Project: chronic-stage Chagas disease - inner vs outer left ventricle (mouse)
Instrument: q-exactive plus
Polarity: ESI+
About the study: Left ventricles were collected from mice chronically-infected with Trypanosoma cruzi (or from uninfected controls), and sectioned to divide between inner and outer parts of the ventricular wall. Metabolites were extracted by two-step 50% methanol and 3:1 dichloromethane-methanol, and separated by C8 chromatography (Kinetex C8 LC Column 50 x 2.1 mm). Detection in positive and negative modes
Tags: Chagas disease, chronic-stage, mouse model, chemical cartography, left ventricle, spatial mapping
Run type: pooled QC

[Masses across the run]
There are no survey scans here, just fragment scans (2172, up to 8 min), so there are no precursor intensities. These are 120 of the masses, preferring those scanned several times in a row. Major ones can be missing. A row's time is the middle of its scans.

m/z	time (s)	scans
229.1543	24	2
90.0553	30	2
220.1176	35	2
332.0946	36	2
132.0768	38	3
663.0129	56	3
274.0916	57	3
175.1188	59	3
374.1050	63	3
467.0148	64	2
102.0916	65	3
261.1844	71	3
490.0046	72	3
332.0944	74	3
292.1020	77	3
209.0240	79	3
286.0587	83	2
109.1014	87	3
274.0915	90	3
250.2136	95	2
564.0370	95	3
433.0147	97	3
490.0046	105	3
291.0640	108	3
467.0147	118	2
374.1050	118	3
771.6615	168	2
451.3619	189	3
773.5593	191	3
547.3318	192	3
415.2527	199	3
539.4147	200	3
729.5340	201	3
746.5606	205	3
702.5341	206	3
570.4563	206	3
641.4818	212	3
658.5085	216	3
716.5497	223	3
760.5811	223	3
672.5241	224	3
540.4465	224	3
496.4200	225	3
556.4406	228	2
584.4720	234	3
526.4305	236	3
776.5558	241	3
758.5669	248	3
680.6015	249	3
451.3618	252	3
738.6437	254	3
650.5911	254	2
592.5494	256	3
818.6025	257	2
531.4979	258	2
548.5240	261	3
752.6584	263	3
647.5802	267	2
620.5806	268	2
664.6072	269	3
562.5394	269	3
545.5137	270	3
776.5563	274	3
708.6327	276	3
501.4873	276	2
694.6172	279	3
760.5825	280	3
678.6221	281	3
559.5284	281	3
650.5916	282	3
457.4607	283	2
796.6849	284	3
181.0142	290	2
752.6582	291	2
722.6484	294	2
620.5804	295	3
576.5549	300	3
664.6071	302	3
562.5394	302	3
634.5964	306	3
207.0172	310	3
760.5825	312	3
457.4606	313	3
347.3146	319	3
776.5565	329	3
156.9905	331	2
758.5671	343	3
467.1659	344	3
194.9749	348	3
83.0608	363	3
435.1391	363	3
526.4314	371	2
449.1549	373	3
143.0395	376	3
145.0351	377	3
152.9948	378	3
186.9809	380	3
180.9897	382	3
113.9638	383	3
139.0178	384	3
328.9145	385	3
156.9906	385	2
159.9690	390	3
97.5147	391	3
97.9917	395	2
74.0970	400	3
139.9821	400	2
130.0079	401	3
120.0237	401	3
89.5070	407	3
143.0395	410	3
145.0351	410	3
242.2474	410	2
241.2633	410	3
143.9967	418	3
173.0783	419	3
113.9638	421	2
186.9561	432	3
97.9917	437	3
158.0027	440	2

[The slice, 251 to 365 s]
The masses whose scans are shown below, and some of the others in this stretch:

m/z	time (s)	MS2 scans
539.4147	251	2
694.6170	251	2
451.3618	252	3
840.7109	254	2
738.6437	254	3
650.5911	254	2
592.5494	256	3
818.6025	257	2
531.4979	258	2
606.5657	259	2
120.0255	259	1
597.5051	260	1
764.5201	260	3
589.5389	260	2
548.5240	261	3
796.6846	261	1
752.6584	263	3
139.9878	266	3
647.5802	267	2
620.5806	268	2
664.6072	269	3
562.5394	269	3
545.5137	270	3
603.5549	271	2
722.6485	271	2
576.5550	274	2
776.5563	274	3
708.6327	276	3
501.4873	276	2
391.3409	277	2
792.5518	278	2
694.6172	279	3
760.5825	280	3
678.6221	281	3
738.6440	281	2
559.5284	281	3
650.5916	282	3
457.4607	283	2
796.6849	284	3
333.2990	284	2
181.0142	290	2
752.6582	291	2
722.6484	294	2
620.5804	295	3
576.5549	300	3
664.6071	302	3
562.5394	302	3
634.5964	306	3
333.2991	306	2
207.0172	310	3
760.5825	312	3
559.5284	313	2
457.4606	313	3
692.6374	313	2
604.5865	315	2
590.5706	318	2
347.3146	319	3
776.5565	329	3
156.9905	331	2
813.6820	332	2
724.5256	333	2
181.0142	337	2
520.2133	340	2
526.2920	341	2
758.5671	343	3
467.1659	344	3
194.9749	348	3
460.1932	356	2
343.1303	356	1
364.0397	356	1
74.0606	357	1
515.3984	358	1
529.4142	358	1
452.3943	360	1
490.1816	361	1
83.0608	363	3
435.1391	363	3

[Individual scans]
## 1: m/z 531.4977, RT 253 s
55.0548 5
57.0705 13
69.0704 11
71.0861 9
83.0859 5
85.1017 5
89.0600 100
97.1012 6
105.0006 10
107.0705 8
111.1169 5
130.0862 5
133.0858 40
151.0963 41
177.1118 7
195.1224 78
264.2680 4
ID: Small ions: 111.1169 C8H15+, 107.0705 C4H11O3+, 97.1012 C7H13+, 89.0600 C4H9O2+, 85.1017 C6H13+, 71.0861 C5H11+, 69.0704 C5H9+, 57.0705 C4H9+. Formula: undetermined. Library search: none.

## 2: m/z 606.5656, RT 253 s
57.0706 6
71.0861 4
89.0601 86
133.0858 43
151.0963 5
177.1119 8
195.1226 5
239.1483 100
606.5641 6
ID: Best ion formula, uncertain: C35H76NO6+. Estimated probability 0.67.
Peak formulas, by exact mass: m/z 57.0706 C4H9+ | m/z 71.0861 C5H11+ | m/z 151.0963 C6H15O4+ | m/z 195.1226 C8H19O5+ | m/z 239.1483 C10H23O6+ | m/z 606.5641 C35H76NO6+ (precursor)
Possible structures for C35H72O6 [M+NH4]+ (probability): CCCCCCCCCCCCCCCCCCCCCCCCCOCCOCCOCCOCCOCCO (in silico), p=0.17 | something else, p=0.83

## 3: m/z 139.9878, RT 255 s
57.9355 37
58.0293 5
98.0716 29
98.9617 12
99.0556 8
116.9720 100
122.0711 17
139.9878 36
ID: Likely inorganic or metal-containing ion. A better scan would help confirm this. Estimated probability 0.78.

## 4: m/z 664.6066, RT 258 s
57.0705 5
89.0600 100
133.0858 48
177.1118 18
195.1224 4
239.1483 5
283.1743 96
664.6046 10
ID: Best ion formula, uncertain: C38H82NO7+. Estimated probability 0.63.
Peak formulas, by exact mass: m/z 57.0705 C4H9+ | m/z 195.1224 C8H19O5+ | m/z 239.1483 C10H23O6+ | m/z 283.1743 C12H27O7+ | m/z 664.6046 C38H82NO7+ (precursor)
Possible structures for C38H78O7 [M+NH4]+ (probability): CCCCCCCCCCCCCOCCOCCOCCOCCOCCOCCOCCCCCCCCCCCCC, p=0.13 | CCCCCCCCCCCCCCCCCCCCCCCCCCOCCOCCOCCOCCOCCOCCO (in silico), p=0.06 | something else, p=0.81

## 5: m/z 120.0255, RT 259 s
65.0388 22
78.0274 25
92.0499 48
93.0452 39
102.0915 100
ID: Formula: undetermined. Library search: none.

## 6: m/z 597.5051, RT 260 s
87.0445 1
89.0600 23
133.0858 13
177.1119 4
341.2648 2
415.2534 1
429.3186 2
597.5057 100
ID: Ion C34H70NaO6+, likely [M+Na]+ of C34H70O6; structure open. This ion alone may not settle the call. Estimated probability 0.70.
Peak formulas, by exact mass: m/z 87.0445 C4H7O2+ | m/z 429.3186 C22H46NaO6+ | m/z 597.5057 C34H70NaO6+ (precursor)

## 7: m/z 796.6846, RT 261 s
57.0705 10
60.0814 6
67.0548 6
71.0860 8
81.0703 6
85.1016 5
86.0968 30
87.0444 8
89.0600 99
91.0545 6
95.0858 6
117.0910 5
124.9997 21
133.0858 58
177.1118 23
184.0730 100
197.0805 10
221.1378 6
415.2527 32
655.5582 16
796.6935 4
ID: Small ions: 95.0858 C7H11+, 91.0545 C7H7+, 89.0600 C4H9O2+, 87.0444 C4H7O2+, 86.0968 C5H12N+, 85.1016 C6H13+, 81.0703 C6H9+, 71.0860 C5H11+, 67.0548 C5H7+, 60.0814 C3H10N+, 57.0705 C4H9+. Formula: undetermined. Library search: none.

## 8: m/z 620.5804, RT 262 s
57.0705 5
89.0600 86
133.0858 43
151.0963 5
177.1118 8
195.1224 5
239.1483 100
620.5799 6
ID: Small ions: 89.0600 C4H9O2+, 57.0705 C4H9+. Formula: undetermined. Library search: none.

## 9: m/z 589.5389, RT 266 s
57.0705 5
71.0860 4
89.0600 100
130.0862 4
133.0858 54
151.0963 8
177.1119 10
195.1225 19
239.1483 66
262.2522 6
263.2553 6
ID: Small ions: 89.0600 C4H9O2+, 57.0705 C4H9+. Formula: undetermined. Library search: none.

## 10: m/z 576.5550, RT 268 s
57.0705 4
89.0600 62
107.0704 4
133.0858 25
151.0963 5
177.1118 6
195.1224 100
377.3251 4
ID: Best ion formula, uncertain: C34H74NO5+. Estimated probability 0.58.
Peak formulas, by exact mass: m/z 57.0705 C4H9+ | m/z 107.0704 C4H11O3+ | m/z 151.0963 C6H15O4+ | m/z 195.1224 C8H19O5+ | m/z 377.3251 C21H45O5+
Possible structures for C34H70O5 [M+NH4]+ (probability): CCCCCCCCCCCCCCCCCCCCCCCCCCOCCOCCOCCOCCO (in silico), p=0.19 | something else, p=0.81

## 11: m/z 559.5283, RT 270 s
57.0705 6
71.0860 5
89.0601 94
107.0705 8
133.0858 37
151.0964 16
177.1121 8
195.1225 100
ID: Best ion formula, uncertain: C34H71O5+. Estimated probability 0.68.
Peak formulas, by exact mass: m/z 57.0705 C4H9+ | m/z 71.0860 C5H11+ | m/z 107.0705 C4H11O3+ | m/z 151.0964 C6H15O4+ | m/z 195.1225 C8H19O5+
Possible structures for C34H70O5 [M+H]+ (probability): CCCCCCCCCCCCCCCCCCCCCCCCCCOCCOCCOCCOCCO (in silico), p=0.17 | something else, p=0.83

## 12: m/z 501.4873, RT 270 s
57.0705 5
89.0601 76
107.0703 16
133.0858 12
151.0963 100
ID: Best ion formula, uncertain: C31H65O4+. Estimated probability 0.88. Class: Organooxygen compounds.
Peak formulas, by exact mass: m/z 57.0705 C4H9+ | m/z 107.0703 C4H11O3+ | m/z 151.0963 C6H15O4+

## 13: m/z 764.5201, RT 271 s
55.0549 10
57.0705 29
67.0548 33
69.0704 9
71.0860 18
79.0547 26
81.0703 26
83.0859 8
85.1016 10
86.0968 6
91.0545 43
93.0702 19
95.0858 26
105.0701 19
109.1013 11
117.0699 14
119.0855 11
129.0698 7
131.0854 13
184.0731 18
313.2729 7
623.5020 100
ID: Composition C43H75NO8P+; not identified further. Estimated probability 1.00. Class: Glycerophospholipids.
Peak formulas, by exact mass: m/z 55.0549 C4H7+ | m/z 57.0705 C4H9+ | m/z 67.0548 C5H7+ | m/z 69.0704 C5H9+ | m/z 71.0860 C5H11+ | m/z 79.0547 C6H7+ | m/z 81.0703 C6H9+ | m/z 83.0859 C6H11+ | m/z 85.1016 C6H13+ | m/z 86.0968 C5H12N+ | m/z 91.0545 C7H7+ | m/z 93.0702 C7H9+ | m/z 95.0858 C7H11+ | m/z 105.0701 C8H9+ | m/z 109.1013 C8H13+ | m/z 117.0699 C9H9+ | m/z 119.0855 C9H11+ | m/z 129.0698 C10H9+ | m/z 131.0854 C10H11+ | m/z 184.0731 C5H15NO4P+ | m/z 313.2729 C19H37O3+

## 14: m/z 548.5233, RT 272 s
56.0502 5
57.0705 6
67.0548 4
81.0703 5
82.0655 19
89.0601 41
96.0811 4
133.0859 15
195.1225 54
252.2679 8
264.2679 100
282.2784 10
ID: Small ions: 89.0601 C4H9O2+, 82.0655 C5H8N+, 57.0705 C4H9+. Formula: undetermined. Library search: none.

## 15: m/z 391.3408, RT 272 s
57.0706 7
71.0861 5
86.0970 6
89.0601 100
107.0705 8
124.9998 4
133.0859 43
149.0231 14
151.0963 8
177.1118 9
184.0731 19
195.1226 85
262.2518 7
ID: [M+H]+ of C22H46O5; probably 2-[2-[2-(2-tetradecoxyethoxy)ethoxy]ethoxy]ethanol, CCCCCCCCCCCCCCOCCOCCOCCOCCO or a near isomer. Estimated probability 0.71.
Peak formulas, by exact mass: m/z 57.0706 C4H9+ | m/z 71.0861 C5H11+ | m/z 107.0705 C4H11O3+ | m/z 151.0963 C6H15O4+ | m/z 195.1226 C8H19O5+

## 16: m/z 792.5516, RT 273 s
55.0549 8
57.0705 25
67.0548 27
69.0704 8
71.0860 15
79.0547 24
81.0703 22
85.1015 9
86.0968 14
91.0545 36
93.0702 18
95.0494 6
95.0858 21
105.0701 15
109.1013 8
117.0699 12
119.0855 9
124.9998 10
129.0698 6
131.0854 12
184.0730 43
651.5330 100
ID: Best ion formula, uncertain: C45H79NO8P+. Estimated probability 0.85.
Peak formulas, by exact mass: m/z 55.0549 C4H7+ | m/z 57.0705 C4H9+ | m/z 67.0548 C5H7+ | m/z 69.0704 C5H9+ | m/z 71.0860 C5H11+ | m/z 79.0547 C6H7+ | m/z 81.0703 C6H9+ | m/z 85.1015 C6H13+ | m/z 86.0968 C5H12N+ | m/z 91.0545 C7H7+ | m/z 93.0702 C7H9+ | m/z 95.0494 C6H7O+ | m/z 95.0858 C7H11+ | m/z 105.0701 C8H9+ | m/z 109.1013 C8H13+ | m/z 117.0699 C9H9+ | m/z 119.0855 C9H11+ | m/z 124.9998 C2H6O4P+ | m/z 129.0698 C10H9+ | m/z 131.0854 C10H11+ | m/z 184.0730 C5H15NO4P+

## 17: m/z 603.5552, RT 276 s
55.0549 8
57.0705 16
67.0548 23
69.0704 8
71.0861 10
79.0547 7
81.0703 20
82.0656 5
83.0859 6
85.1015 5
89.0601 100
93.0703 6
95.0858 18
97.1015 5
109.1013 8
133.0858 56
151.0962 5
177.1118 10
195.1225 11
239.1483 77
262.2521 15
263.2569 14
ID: Small ions: 109.1013 C8H13+, 97.1015 C7H13+, 95.0858 C7H11+, 93.0703 C7H9+, 89.0601 C4H9O2+, 83.0859 C6H11+, 81.0703 C6H9+, 79.0547 C6H7+, 71.0861 C5H11+, 69.0704 C5H9+, 67.0548 C5H7+, 57.0705 C4H9+, 55.0549 C4H7+. Formula: undetermined. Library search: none.

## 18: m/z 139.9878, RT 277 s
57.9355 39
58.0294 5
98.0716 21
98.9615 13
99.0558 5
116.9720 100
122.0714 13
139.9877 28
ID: Likely inorganic or metal-containing ion. A better scan would help confirm this. Estimated probability 0.78.

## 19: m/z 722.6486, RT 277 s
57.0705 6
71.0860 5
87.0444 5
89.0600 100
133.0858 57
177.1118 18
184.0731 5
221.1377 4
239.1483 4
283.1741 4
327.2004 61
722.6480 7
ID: Small ions: 89.0600 C4H9O2+, 87.0444 C4H7O2+, 57.0705 C4H9+. Formula: undetermined. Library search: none.

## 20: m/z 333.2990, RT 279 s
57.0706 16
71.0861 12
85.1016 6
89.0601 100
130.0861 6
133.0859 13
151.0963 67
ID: Tentatively 2-[2-(2-tridecoxyethoxy)ethoxy]ethanol, CCCCCCCCCCCCCOCCOCCOCCO or a related isomer (C19H40O4, [M+H]+). Estimated probability 0.64. Class: Organooxygen compounds.
Peak formulas, by exact mass: m/z 57.0706 C4H9+ | m/z 71.0861 C5H11+ | m/z 85.1016 C6H13+ | m/z 151.0963 C6H15O4+

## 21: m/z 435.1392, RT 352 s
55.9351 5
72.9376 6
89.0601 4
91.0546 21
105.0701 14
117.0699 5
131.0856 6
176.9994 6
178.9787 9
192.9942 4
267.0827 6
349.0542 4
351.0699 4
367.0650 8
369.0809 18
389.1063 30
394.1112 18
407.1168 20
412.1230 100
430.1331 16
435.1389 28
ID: Small ions: 131.0856 C10H11+, 105.0701 C8H9+, 91.0546 C7H7+. Formula: undetermined. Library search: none.

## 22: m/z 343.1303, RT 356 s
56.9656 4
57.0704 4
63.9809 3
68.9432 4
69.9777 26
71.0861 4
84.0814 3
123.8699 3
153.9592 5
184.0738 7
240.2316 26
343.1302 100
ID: Small ions: 84.0814 C5H10N+, 71.0861 C5H11+, 57.0704 C4H9+. Formula: undetermined. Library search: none.

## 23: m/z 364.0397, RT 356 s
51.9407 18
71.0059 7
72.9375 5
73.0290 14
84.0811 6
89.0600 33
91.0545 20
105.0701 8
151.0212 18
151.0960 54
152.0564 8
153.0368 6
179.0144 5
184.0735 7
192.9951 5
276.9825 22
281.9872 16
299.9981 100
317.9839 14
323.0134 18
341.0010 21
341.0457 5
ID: Small ions: 105.0701 C8H9+, 91.0545 C7H7+, 89.0600 C4H9O2+, 84.0811 C5H10N+, 73.0290 C3H5O2+. Formula: undetermined. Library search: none.

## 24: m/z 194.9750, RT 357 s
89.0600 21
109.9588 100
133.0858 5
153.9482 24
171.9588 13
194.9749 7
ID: Likely inorganic or metal-containing ion. Estimated probability 0.80.

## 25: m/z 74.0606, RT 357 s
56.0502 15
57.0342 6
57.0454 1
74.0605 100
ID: Best ion formula, uncertain: C3H8NO+. Estimated probability 0.83.
Peak formulas, by exact mass: m/z 56.0502 C3H6N+ loss of H2O | m/z 57.0342 C3H5O+ loss of NH3 | m/z 74.0605 C3H8NO+ (precursor)
Possible structures for C3H7NO [M+H]+ (probability): 2-aminoprop-2-en-1-ol, C=C(N)CO, p=0.09 | N-Methylacetamide, CNC(C)=O, p=0.08 | Propanamide, CCC(N)=O, p=0.07 | Aminoacetone, CC(=O)CN, p=0.06 | 3-aminoprop-2-en-1-ol, NC=CCO, p=0.06 | something else, p=0.64

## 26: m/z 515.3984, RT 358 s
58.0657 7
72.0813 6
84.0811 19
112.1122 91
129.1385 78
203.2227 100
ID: Small ions: 129.1385 C7H17N2+, 112.1122 C7H14N+, 84.0811 C5H10N+, 72.0813 C4H10N+, 58.0657 C3H8N+. Formula: undetermined. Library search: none.

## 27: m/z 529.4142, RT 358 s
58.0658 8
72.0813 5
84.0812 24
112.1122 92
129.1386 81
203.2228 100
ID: Small ions: 129.1386 C7H17N2+, 112.1122 C7H14N+, 84.0812 C5H10N+, 58.0658 C3H8N+. Formula: undetermined. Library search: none.

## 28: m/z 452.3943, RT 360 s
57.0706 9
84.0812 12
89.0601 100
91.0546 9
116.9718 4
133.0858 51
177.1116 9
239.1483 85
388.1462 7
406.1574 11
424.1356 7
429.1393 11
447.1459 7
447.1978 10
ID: Tentatively CCCCCCCCCCCCCCOCCOCCOCCOCCOCCO or a related isomer (C24H50O6, [M+NH4]+). Estimated probability 0.52. Class: Organooxygen compounds.
Peak formulas, by exact mass: m/z 57.0706 C4H9+ | m/z 91.0546 C7H7+ | m/z 239.1483 C10H23O6+
Possible structures for C24H50O6 [M+NH4]+ (probability): CCCCCCCCCCCCCCOCCOCCOCCOCCOCCO, p=0.42 | something else, p=0.58

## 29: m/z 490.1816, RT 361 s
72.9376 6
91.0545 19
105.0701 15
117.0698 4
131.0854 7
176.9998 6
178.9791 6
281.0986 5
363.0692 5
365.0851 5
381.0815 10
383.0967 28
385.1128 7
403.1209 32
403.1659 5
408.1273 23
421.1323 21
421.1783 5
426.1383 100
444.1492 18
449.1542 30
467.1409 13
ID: Likely metal adduct ion. Estimated probability 0.61.

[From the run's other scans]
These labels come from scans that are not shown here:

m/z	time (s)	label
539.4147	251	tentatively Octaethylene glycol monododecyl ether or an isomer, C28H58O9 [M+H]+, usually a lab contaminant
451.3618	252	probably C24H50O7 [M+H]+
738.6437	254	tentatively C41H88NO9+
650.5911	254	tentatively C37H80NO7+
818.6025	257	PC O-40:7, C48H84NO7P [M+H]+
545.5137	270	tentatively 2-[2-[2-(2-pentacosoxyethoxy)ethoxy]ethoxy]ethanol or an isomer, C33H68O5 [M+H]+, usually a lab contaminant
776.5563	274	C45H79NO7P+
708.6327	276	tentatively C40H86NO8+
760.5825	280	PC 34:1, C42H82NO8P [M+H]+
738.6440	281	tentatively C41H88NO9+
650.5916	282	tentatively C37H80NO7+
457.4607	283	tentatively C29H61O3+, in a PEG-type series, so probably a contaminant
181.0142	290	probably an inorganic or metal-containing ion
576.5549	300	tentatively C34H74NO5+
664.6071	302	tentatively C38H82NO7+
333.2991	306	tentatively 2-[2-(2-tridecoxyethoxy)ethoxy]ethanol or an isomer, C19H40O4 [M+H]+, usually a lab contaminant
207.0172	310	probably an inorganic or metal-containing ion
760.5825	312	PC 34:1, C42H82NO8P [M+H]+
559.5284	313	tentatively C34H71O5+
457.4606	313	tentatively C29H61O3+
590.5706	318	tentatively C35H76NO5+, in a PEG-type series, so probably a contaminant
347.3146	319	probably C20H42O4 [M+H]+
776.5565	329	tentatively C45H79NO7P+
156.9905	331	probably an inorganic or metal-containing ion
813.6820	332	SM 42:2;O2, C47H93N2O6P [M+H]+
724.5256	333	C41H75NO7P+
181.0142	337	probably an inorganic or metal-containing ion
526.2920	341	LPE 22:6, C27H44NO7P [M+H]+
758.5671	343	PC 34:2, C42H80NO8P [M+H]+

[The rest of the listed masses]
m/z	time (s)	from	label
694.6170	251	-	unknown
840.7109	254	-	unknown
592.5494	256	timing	probably [M+NH4]+ of the molecule that gives 597.5051 (C34H70O6)
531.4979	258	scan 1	unknown
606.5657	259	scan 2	tentatively C35H76NO6+
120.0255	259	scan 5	unknown
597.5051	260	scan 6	probably C34H70O6 [M+Na]+
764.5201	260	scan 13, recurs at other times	C43H75NO8P+ (perhaps background, or a peak's tail)
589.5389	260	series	probably an ethoxylated polymer, one of a series with steps of C2H4O
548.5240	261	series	probably an ethoxylated polymer, one of a series with steps of C2H4O
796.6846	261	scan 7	unknown
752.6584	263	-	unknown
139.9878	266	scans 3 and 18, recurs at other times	probably an inorganic or metal-containing ion (perhaps background, or a peak's tail)
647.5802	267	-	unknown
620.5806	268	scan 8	unknown
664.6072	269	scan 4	tentatively C38H82NO7+
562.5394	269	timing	probably [M+NH4]+ of the molecule that gives 545.5137 (C33H68O5), usually a lab contaminant
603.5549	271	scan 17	unknown
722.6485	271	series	probably an ethoxylated polymer, one of a series with steps of C2H4O
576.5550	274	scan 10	tentatively C34H74NO5+
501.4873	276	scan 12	tentatively C31H65O4+, in a PEG-type series, so probably a contaminant
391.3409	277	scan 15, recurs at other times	likely 2-[2-[2-(2-tetradecoxyethoxy)ethoxy]ethoxy]ethanol or an isomer, C22H46O5 [M+H]+, usually a lab contaminant (perhaps background, or a peak's tail)
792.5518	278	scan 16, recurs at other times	tentatively C45H79NO8P+ (perhaps background, or a peak's tail)
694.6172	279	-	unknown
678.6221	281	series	probably an ethoxylated polymer, one of a series with steps of C2H4O
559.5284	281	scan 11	tentatively C34H71O5+
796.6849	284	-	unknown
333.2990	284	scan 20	tentatively 2-[2-(2-tridecoxyethoxy)ethoxy]ethanol or an isomer, C19H40O4 [M+H]+, usually a lab contaminant
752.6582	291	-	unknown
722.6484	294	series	probably an ethoxylated polymer, one of a series with steps of C2H4O
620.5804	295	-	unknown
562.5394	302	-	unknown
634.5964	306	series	probably an ethoxylated polymer, one of a series with steps of C2H4O
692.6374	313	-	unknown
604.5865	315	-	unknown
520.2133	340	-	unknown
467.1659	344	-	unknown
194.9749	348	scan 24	probably an inorganic or metal-containing ion
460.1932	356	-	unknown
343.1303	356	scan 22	unknown
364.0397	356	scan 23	unknown
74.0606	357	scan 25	tentatively C3H8NO+
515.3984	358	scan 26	unknown
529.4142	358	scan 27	unknown
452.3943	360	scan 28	tentatively CCCCCCCCCCCCCCOCCOCCOCCOCCOCCO or an isomer, C24H50O6 [M+NH4]+, usually a lab contaminant
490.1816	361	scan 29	probably a metal adduct ion
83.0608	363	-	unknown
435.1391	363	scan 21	unknown

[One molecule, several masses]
- At 260 s, 2 masses probably come from one molecule, C34H70O6: 597.5051 [M+Na]+ and 592.5494 [M+NH4]+.
- At 270 s, 2 masses probably come from one molecule, tentatively 2-[2-[2-(2-pentacosoxyethoxy)ethoxy]ethoxy]ethanol or an isomer (C33H68O5), usually a lab contaminant: 545.5137 [M+H]+ and 562.5394 [M+NH4]+.